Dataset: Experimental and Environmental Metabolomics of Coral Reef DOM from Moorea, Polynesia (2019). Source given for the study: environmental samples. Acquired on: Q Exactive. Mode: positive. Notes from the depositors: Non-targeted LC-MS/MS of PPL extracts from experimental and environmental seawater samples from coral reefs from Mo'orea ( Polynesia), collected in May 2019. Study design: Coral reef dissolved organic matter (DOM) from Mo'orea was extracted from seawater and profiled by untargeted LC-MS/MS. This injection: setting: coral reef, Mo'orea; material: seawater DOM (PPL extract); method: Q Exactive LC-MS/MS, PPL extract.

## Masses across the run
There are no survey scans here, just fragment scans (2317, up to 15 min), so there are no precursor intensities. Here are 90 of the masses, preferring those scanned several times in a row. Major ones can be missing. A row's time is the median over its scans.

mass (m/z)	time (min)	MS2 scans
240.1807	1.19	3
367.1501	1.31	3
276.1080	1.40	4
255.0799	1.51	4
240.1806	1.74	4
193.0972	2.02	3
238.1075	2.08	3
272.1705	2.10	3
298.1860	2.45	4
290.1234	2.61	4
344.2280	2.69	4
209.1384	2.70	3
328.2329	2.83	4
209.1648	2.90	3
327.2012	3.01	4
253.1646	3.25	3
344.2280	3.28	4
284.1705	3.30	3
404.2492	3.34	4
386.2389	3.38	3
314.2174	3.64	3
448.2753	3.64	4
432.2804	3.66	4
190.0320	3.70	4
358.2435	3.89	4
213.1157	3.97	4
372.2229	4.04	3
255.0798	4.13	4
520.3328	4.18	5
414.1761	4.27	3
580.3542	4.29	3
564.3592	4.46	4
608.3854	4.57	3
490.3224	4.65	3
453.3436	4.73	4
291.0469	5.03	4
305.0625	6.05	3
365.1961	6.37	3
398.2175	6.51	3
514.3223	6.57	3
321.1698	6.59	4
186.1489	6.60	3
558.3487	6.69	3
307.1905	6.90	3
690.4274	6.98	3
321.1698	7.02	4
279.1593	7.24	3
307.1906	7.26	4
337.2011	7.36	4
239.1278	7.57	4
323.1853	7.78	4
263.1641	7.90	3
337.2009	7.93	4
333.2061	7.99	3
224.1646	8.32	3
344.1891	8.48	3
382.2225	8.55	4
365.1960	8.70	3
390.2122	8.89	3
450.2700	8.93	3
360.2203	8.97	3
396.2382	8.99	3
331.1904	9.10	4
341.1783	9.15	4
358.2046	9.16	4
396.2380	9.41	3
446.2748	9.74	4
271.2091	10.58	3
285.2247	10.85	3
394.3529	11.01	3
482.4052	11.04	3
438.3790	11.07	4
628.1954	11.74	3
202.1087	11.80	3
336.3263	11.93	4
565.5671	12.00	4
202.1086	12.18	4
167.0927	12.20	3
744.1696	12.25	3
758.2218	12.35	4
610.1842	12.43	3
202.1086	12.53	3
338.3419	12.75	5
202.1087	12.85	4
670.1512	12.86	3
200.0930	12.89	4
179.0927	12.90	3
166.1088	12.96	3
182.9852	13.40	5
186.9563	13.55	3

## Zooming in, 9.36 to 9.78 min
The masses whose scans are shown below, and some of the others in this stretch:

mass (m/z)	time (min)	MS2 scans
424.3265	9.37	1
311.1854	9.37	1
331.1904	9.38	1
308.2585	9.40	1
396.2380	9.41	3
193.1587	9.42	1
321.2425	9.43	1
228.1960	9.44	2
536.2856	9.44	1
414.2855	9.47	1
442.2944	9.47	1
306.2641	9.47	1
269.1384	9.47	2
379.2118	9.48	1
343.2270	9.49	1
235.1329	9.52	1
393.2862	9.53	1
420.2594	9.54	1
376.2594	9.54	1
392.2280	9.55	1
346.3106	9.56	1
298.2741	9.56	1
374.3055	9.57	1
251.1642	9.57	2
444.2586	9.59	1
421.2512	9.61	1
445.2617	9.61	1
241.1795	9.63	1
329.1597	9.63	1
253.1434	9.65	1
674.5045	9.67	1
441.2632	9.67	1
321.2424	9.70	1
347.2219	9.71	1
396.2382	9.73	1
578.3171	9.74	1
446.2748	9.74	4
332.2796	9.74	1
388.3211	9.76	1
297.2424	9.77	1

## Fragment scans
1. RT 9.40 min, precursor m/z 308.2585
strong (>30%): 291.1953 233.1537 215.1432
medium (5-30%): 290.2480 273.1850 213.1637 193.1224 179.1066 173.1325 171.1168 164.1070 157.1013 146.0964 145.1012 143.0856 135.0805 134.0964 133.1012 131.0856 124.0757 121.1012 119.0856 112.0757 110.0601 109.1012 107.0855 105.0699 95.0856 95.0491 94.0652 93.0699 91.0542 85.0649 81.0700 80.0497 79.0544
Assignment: Ion formula probably C19H34NO2+.

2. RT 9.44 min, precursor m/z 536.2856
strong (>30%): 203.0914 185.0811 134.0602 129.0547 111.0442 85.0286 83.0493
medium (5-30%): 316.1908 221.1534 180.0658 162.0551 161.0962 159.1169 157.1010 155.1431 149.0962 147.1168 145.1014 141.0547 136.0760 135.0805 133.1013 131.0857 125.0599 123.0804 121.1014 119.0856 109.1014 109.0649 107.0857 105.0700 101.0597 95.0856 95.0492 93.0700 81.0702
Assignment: Composition C28H42NO9+; not identified further.
Peak formulas, by exact mass:
  81.0702 C6H9+
  83.0493 C5H7O+
  85.0286 C4H5O2+
  93.0700 C7H9+
  95.0492 C6H7O+
  95.0856 C7H11+
  101.0597 C5H9O2+
  105.0700 C8H9+
  107.0857 C8H11+
  109.0649 C7H9O+
  109.1014 C8H13+
  111.0442 C6H7O2+
  119.0856 C9H11+
  121.1014 C9H13+
  123.0804 C8H11O+
  125.0599 C7H9O2+
  129.0547 C6H9O3+
  131.0857 C10H11+
  133.1013 C10H13+
  134.0602 C8H8NO+
  135.0805 C9H11O+
  136.0760 C8H10NO+
  141.0547 C7H9O3+
  145.1014 C11H13+
  147.1168 C11H15+
  149.0962 C10H13O+
  155.1431 C10H19O+
  157.1010 C12H13+
  159.1169 C12H15+
  161.0962 C11H13O+
  162.0551 C9H8NO2+
  180.0658 C9H10NO3+
  185.0811 C9H13O4+
  203.0914 C9H15O5+
  221.1534 C14H21O2+
  316.1908 C19H26NO3+

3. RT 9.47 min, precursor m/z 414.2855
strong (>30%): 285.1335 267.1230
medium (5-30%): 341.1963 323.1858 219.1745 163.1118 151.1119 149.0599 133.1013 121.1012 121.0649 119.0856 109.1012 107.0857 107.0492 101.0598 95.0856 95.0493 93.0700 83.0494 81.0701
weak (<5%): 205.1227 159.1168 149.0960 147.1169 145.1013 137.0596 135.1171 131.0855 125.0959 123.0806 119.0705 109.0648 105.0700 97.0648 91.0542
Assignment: Composition C22H40NO6+; not identified further. Much of the strong signal is not assigned to this ion.

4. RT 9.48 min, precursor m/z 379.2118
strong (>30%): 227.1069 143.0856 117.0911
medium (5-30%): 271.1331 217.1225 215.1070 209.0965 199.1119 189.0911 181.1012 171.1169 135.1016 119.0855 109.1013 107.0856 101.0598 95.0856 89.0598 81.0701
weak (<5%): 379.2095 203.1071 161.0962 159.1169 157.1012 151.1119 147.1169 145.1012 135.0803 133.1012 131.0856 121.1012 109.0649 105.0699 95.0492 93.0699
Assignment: C21H31O6+; most likely C21H30O6 as [M+H]+. No structure assigned.
Peak formulas, by exact mass:
  81.0701 C6H9+
  93.0699 C7H9+
  95.0856 C7H11+
  101.0598 C5H9O2+
  105.0699 C8H9+
  107.0856 C8H11+
  109.1013 C8H13+
  117.0911 C6H13O2+
  119.0855 C9H11+
  121.1012 C9H13+
  133.1012 C10H13+
  135.1016 C6H15O3+
  143.0856 C11H11+
  145.1012 C11H13+
  147.1169 C11H15+
  151.1119 C10H15O+
  157.1012 C12H13+
  171.1169 C13H15+
  181.1012 C14H13+
  189.0911 C12H13O2+ (loss of C9H18O4)
  199.1119 C14H15O+ (loss of C7H16O5)
  215.1070 C14H15O2+ (loss of C7H16O4)
  217.1225 C14H17O2+ (loss of C7H14O4)
  379.2095 C21H31O6+ (precursor)

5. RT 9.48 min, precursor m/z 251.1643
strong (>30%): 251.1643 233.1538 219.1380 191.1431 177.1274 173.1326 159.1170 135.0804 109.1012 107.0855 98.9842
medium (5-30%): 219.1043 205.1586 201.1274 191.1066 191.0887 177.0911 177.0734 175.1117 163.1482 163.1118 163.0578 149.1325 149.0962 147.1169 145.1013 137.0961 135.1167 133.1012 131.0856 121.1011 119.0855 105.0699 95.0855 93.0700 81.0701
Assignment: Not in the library, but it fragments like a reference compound (CC(C(=O)O)=C1CCC2(C)CCC(=O)C(C)C2C1=O) offset by -13.9793 = +H2 -O. (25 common, 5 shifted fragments) So [M+H]+ of C15H22O3. Treat the relationship as a lead only.
Peak formulas, by exact mass:
  81.0701 C6H9+ (loss of C9H14O3)
  93.0700 C7H9+ (loss of C8H14O3)
  95.0855 C7H11+ (loss of C8H12O3)
  105.0699 C8H9+ (loss of C7H14O3)
  107.0855 C8H11+ (loss of C7H12O3)
  109.1012 C8H13+ (loss of C7H10O3)
  119.0855 C9H11+ (loss of C6H12O3)
  121.1011 C9H13+ (loss of C6H10O3)
  131.0856 C10H11+ (loss of C5H12O3)
  133.1012 C10H13+ (loss of C5H10O3)
  135.0804 C9H11O+ (loss of C6H12O2)
  135.1167 C10H15+ (loss of C5H8O3)
  137.0961 C9H13O+ (loss of C6H10O2)
  145.1013 C11H13+ (loss of C4H10O3)
  147.1169 C11H15+ (loss of C4H8O3)
  149.0962 C10H13O+ (loss of C5H10O2)
  149.1325 C11H17+ (loss of C4H6O3)
  159.1170 C12H15+ (loss of C3H8O3)
  163.1118 C11H15O+ (loss of C4H8O2)
  163.1482 C12H19+ (loss of C3H4O3)
  173.1326 C13H17+ (loss of C2H6O3)
  175.1117 C12H15O+ (loss of C3H8O2)
  177.0911 C11H13O2+ (loss of C4H10O)
  177.1274 C12H17O+ (loss of C3H6O2)
  191.1066 C12H15O2+ (loss of C3H8O)
  191.1431 C13H19O+ (loss of C2H4O2)
  201.1274 C14H17O+
  205.1586 C14H21O+ (loss of CH2O2)
  219.1380 C14H19O2+ (loss of CH4O)
  233.1538 C15H21O2+ (loss of H2O)
  251.1643 C15H23O3+ (precursor)

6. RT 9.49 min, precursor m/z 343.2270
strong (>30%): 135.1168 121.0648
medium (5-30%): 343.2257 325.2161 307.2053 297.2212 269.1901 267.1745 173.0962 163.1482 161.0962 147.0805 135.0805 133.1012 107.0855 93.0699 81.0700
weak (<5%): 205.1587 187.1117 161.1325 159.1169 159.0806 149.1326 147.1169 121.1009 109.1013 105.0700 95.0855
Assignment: C22H31O3+; most likely C22H30O3 as [M+H]+. No structure assigned. Class: Steroids and steroid derivatives.
Possible structures for C22H30O3 [M+H]+ (probability):
  3-oxo-23,24-bisnorchola-1,4-dien-22-oate, CC(C(=O)O)C1CCC2C3CCC4=CC(=O)C=CC4(C)C3CCC12C 34%
  none of these 66%
Peak formulas, by exact mass:
  81.0700 C6H9+
  93.0699 C7H9+
  95.0855 C7H11+
  107.0855 C8H11+
  121.0648 C8H9O+
  121.1009 C9H13+
  133.1012 C10H13+
  135.0805 C9H11O+
  135.1168 C10H15+
  147.0805 C10H11O+ (loss of C12H20O2)
  147.1169 C11H15+ (loss of C11H16O3)
  149.1326 C11H17+ (loss of C11H14O3)
  161.0962 C11H13O+ (loss of C11H18O2)
  161.1325 C12H17+ (loss of C10H14O3)
  163.1482 C12H19+ (loss of C10H12O3)
  173.0962 C12H13O+ (loss of C10H18O2)
  267.1745 C19H23O+ (loss of C3H8O2)
  269.1901 C19H25O+ (loss of C3H6O2)
  297.2212 C21H29O+ (loss of CH2O2)
  307.2053 C22H27O+ (loss of 2 H2O)
  325.2161 C22H29O2+ (loss of H2O)
  343.2257 C22H31O3+ (precursor)

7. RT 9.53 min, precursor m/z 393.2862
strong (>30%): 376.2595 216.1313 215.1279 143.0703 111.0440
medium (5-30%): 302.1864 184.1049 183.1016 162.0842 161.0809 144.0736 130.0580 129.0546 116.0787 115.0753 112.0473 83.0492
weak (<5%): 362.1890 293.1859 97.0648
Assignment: Ion formula probably C21H37N4O3+.
Possible structures for C21H33N3O3 [M+NH4]+ (probability):
  CC(C)(C)C(=O)Nc1cc(NC(=O)C(C)(C)C)cc(NC(=O)C(C)(C)C)c1 43%
  none of these 57%
Peak formulas, by exact mass:
  83.0492 C5H7O+
  97.0648 C6H9O+
  111.0440 C6H7O2+
  115.0753 C6H11O2+
  129.0546 C6H9O3+
  143.0703 C7H11O3+
  183.1016 C10H15O3+
  293.1859 C16H25N2O3+ (loss of C5H12N2)
  376.2595 C21H34N3O3+ (loss of NH3)

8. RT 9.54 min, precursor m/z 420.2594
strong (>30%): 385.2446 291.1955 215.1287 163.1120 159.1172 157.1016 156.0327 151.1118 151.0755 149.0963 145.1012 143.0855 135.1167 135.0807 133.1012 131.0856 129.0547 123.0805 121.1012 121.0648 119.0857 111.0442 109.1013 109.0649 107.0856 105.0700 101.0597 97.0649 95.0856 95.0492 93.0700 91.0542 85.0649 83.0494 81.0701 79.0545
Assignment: Ion formula probably C20H38NO8+.
Peak formulas, by exact mass:
  79.0545 C6H7+
  81.0701 C6H9+
  83.0494 C5H7O+
  85.0649 C5H9O+
  91.0542 C7H7+
  93.0700 C7H9+
  95.0492 C6H7O+
  95.0856 C7H11+
  97.0649 C6H9O+
  101.0597 C5H9O2+
  105.0700 C8H9+
  107.0856 C8H11+
  109.0649 C7H9O+
  109.1013 C8H13+
  111.0442 C6H7O2+
  119.0857 C9H11+
  121.0648 C8H9O+
  121.1012 C9H13+
  123.0805 C8H11O+
  129.0547 C6H9O3+
  131.0856 C10H11+
  133.1012 C10H13+
  135.0807 C9H11O+
  135.1167 C10H15+
  143.0855 C11H11+
  145.1012 C11H13+
  149.0963 C10H13O+
  151.0755 C9H11O2+
  151.1118 C10H15O+
  157.1016 C12H13+
  159.1172 C12H15+
  163.1120 C11H15O+
  215.1287 C11H19O4+
  291.1955 C18H27O3+

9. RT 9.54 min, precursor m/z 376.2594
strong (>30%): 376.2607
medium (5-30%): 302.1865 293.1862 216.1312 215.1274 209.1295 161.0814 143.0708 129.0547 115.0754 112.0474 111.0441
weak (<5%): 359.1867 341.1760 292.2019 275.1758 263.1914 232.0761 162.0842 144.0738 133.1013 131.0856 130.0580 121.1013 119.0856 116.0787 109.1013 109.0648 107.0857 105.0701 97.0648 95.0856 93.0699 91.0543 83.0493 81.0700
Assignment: C21H34N3O3+; most likely C21H33N3O3 as [M+H]+. No structure assigned.
Possible structures for C21H33N3O3 [M+H]+ (probability):
  CC(C)(C)C(=O)Nc1cc(NC(=O)C(C)(C)C)cc(NC(=O)C(C)(C)C)c1 23%
  none of these 77%
Peak formulas, by exact mass:
  81.0700 C6H9+
  83.0493 C5H7O+
  91.0543 C7H7+
  93.0699 C7H9+
  95.0856 C7H11+
  97.0648 C6H9O+
  105.0701 C8H9+
  107.0857 C8H11+
  109.0648 C7H9O+
  109.1013 C8H13+
  111.0441 C6H7O2+
  115.0754 C6H11O2+
  119.0856 C9H11+
  121.1013 C9H13+
  129.0547 C6H9O3+
  131.0856 C10H11+
  133.1013 C10H13+
  143.0708 C7H11O3+
  209.1295 C11H17N2O2+ (loss of C10H17NO)
  275.1758 C16H23N2O2+ (loss of C5H11NO)
  292.2019 C16H26N3O2+ (loss of C5H8O)
  293.1862 C16H25N2O3+ (loss of C5H9N)
  302.1865 C17H24N3O2+ (loss of C4H10O)
  376.2607 C21H34N3O3+ (precursor)

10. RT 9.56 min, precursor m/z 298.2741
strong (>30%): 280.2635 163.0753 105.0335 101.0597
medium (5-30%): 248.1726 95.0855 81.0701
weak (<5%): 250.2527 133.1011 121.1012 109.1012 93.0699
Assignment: Composition C18H36NO2+; not identified further.

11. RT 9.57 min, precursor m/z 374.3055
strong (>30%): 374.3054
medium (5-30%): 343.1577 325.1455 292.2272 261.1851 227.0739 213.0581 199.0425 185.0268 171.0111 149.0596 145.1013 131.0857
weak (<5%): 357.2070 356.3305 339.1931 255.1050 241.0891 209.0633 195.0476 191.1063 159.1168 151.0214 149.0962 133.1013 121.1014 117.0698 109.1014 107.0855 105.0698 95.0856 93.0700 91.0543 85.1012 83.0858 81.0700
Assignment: Ion formula probably C24H40NO2+. A better scan would help confirm this.

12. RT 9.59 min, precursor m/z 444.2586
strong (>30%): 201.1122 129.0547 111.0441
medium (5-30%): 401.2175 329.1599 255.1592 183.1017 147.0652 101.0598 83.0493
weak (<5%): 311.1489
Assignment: Ion formula probably C20H39NNaO8+. This ion alone may not settle the call.
Peak formulas, by exact mass:
  83.0493 C5H7O+
  101.0598 C5H9O2+
  111.0441 C6H7O2+
  129.0547 C6H9O3+
  147.0652 C6H11O4+
  183.1017 C10H15O3+
  201.1122 C10H17O4+
  255.1592 C14H23O4+

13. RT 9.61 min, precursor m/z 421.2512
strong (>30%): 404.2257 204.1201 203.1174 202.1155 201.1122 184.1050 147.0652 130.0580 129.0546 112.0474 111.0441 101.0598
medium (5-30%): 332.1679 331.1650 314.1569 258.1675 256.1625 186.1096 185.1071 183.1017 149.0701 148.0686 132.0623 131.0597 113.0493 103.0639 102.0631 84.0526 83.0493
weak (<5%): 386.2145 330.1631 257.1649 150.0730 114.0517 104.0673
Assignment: Likely magnesium adduct ion: MgC18H39NO8+.

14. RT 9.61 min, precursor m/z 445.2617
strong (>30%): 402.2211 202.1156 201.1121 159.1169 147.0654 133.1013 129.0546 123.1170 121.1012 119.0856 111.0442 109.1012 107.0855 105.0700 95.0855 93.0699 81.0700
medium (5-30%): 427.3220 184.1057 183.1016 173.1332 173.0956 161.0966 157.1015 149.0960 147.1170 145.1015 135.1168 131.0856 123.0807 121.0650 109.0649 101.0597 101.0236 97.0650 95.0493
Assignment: Low-mass fragments fit 159.1169 C12H15+, 157.1015 C12H13+, 149.0960 C10H13O+, 147.1170 C11H15+, 147.0654 C6H11O4+, 145.1015 C11H13+, 135.1168 C10H15+, 133.1013 C10H13+, 131.0856 C10H11+, 129.0546 C6H9O3+, 123.1170 C9H15+, 123.0807 C8H11O+, 121.1012 C9H13+, 121.0650 C8H9O+, 119.0856 C9H11+, 111.0442 C6H7O2+, 109.1012 C8H13+, 109.0649 C7H9O+, 107.0855 C8H11+, 105.0700 C8H9+, 101.0597 C5H9O2+, 101.0236 C4H5O3+, 97.0650 C6H9O+, 95.0855 C7H11+, 95.0493 C6H7O+, 93.0699 C7H9+, 81.0700 C6H9+. Formula: undetermined. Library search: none.

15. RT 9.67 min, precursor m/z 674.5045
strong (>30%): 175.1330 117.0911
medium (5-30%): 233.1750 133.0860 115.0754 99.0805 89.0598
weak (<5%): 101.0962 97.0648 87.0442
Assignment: Likely PPG (11), CC(O)COC(C)COC(C)COC(C)COC(C)COC(C)COC(C)COC(C)COC(C)COC(C)COC(C)CO (C33H68O12, [M+NH4]+). Class: Organooxygen compounds.
Possible structures for C33H68O12 [M+NH4]+ (probability):
  PPG (11), CC(O)COC(C)COC(C)COC(C)COC(C)COC(C)COC(C)COC(C)COC(C)COC(C)COC(C)CO 71%
  none of these 29%
Peak formulas, by exact mass:
  89.0598 C4H9O2+ from *COC(C)CO
  99.0805 C6H11O+
  101.0962 C6H13O+
  115.0754 C6H11O2+
  117.0911 C6H13O2+
  133.0860 C6H13O3+
  175.1330 C9H19O3+
  233.1750 C12H25O4+

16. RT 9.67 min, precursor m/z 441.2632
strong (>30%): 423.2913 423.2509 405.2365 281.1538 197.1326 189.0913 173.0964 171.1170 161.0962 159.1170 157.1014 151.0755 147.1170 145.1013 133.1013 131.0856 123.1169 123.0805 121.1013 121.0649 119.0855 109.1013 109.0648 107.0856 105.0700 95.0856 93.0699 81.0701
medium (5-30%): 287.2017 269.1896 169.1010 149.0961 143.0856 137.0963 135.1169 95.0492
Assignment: Ion formula probably C27H37O5+.
Peak formulas, by exact mass:
  81.0701 C6H9+
  93.0699 C7H9+
  95.0492 C6H7O+
  95.0856 C7H11+
  105.0700 C8H9+
  107.0856 C8H11+
  109.0648 C7H9O+
  109.1013 C8H13+
  119.0855 C9H11+
  121.0649 C8H9O+
  121.1013 C9H13+
  123.0805 C8H11O+
  123.1169 C9H15+
  131.0856 C10H11+
  133.1013 C10H13+
  135.1169 C10H15+
  137.0963 C9H13O+
  143.0856 C11H11+
  145.1013 C11H13+
  147.1170 C11H15+
  149.0961 C10H13O+
  151.0755 C9H11O2+
  157.1014 C12H13+
  159.1170 C12H15+
  161.0962 C11H13O+
  169.1010 C13H13+
  171.1170 C13H15+
  173.0964 C12H13O+
  189.0913 C12H13O2+
  197.1326 C15H17+
  269.1896 C19H25O+ (loss of C8H12O4)
  281.1538 C19H21O2+ (loss of C8H16O3)
  287.2017 C19H27O2+ (loss of C8H10O3)

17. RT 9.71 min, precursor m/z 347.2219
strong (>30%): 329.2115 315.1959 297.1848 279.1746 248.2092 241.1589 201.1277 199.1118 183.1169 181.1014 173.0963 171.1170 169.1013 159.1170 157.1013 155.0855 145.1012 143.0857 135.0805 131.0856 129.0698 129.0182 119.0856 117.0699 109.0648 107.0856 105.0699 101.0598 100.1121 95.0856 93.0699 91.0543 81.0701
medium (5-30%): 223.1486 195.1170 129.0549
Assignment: C21H31O4+; most likely C21H30O4 as [M+H]+. No structure assigned.
Possible structures for C21H30O4 [M+H]+ (probability):
  Corticosterone, CC12CCC(=O)C=C1CCC1C2C(O)CC2(C)C(C(=O)CO)CCC12 16%
  none of these 84%
Peak formulas, by exact mass:
  81.0701 C6H9+
  91.0543 C7H7+
  93.0699 C7H9+
  95.0856 C7H11+
  101.0598 C5H9O2+
  105.0699 C8H9+
  107.0856 C8H11+
  109.0648 C7H9O+
  117.0699 C9H9+
  119.0856 C9H11+
  129.0182 C5H5O4+
  129.0549 C6H9O3+
  129.0698 C10H9+
  131.0856 C10H11+
  135.0805 C9H11O+
  143.0857 C11H11+
  145.1012 C11H13+
  155.0855 C12H11+ (loss of C9H20O4)
  157.1013 C12H13+ (loss of C9H18O4)
  159.1170 C12H15+ (loss of C9H16O4)
  169.1013 C13H13+ (loss of C8H18O4)
  171.1170 C13H15+ (loss of C8H16O4)
  173.0963 C12H13O+ (loss of C9H18O3)
  181.1014 C14H13+
  183.1169 C14H15+ (loss of C7H16O4)
  199.1118 C14H15O+ (loss of C7H16O3)
  201.1277 C14H17O+ (loss of C7H14O3)
  241.1589 C17H21O+ (loss of C4H10O3)
  279.1746 C20H23O+
  297.1848 C20H25O2+
  315.1959 C20H27O3+ (loss of CH4O)
  329.2115 C21H29O3+ (loss of H2O)

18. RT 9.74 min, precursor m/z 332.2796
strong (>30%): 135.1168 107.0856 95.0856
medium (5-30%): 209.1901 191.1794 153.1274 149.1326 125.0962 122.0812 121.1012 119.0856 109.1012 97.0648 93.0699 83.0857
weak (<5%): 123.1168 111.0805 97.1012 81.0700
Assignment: C18H38NO4+; most likely C18H34O4 as [M+NH4]+. No structure assigned.
Possible structures for C18H34O4 [M+NH4]+ (probability):
  CC(C)CC(C)(C#CC(C)(CC(C)C)OCCO)OCCO 29%
  none of these 71%
Peak formulas, by exact mass:
  81.0700 C6H9+
  83.0857 C6H11+
  93.0699 C7H9+
  95.0856 C7H11+
  97.0648 C6H9O+
  107.0856 C8H11+
  109.1012 C8H13+
  119.0856 C9H11+
  121.1012 C9H13+
  123.1168 C9H15+
  125.0962 C8H13O+
  135.1168 C10H15+
  149.1326 C11H17+
  153.1274 C10H17O+

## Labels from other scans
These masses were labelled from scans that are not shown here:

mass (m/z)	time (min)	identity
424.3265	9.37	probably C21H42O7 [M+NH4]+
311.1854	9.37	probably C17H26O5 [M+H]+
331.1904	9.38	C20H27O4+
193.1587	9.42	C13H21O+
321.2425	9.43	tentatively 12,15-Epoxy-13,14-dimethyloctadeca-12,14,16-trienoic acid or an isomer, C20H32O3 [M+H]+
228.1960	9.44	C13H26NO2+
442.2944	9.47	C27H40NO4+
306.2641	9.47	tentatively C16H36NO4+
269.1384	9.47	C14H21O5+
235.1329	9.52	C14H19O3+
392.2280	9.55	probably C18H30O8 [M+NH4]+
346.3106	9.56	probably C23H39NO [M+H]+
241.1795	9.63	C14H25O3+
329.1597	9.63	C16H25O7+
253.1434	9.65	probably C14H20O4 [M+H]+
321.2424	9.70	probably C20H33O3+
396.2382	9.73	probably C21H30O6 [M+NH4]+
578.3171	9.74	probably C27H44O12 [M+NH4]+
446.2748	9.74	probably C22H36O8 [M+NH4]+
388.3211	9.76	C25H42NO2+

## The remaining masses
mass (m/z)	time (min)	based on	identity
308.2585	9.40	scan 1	tentatively C19H34NO2+
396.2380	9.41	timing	probably [M+NH4]+ of the molecule that gives 379.2118 (C21H30O6)
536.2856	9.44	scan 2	C28H42NO9+
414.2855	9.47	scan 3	probably C22H40NO6+ (the spectrum may be mixed)
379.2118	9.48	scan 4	probably C21H30O6 [M+H]+
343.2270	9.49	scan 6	probably C22H30O3 [M+H]+
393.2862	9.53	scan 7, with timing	probably [M+NH4]+ of the molecule that gives 376.2594 (C21H33N3O3)
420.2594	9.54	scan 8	tentatively C20H38NO8+
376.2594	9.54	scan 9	probably C21H33N3O3 [M+H]+
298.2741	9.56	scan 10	probably C18H36NO2+
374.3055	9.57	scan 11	tentatively C24H40NO2+
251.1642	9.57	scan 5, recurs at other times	probably C15H22O3 [M+H]+ (perhaps background, or a peak's tail)
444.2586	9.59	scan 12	tentatively C20H39NNaO8+
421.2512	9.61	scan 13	probably a magnesium adduct ion
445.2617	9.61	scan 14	unlabelled
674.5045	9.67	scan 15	likely PPG (11), C33H68O12 [M+NH4]+, usually a lab contaminant
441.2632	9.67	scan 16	tentatively C27H37O5+
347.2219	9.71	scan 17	probably C21H30O4 [M+H]+
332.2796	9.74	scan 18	probably C18H34O4 [M+NH4]+, in a PEG-type series, so probably a contaminant
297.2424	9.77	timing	probably [M+H-H2O]+ of the molecule that gives 332.2796 (C18H34O4), in a PEG-type series, so probably a contaminant

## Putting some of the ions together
- At 9.48 min, 2 masses probably come from one molecule, C21H30O6: 379.2118 [M+H]+ and 396.2380 [M+NH4]+.
- At 9.54 min, 2 masses probably come from one molecule, C21H33N3O3: 376.2594 [M+H]+ and 393.2862 [M+NH4]+.
- At 9.74 min, 2 masses probably come from one molecule, C18H34O4, in a PEG-type series, so probably a contaminant: 332.2796 [M+NH4]+ and 297.2424 [M+H-H2O]+.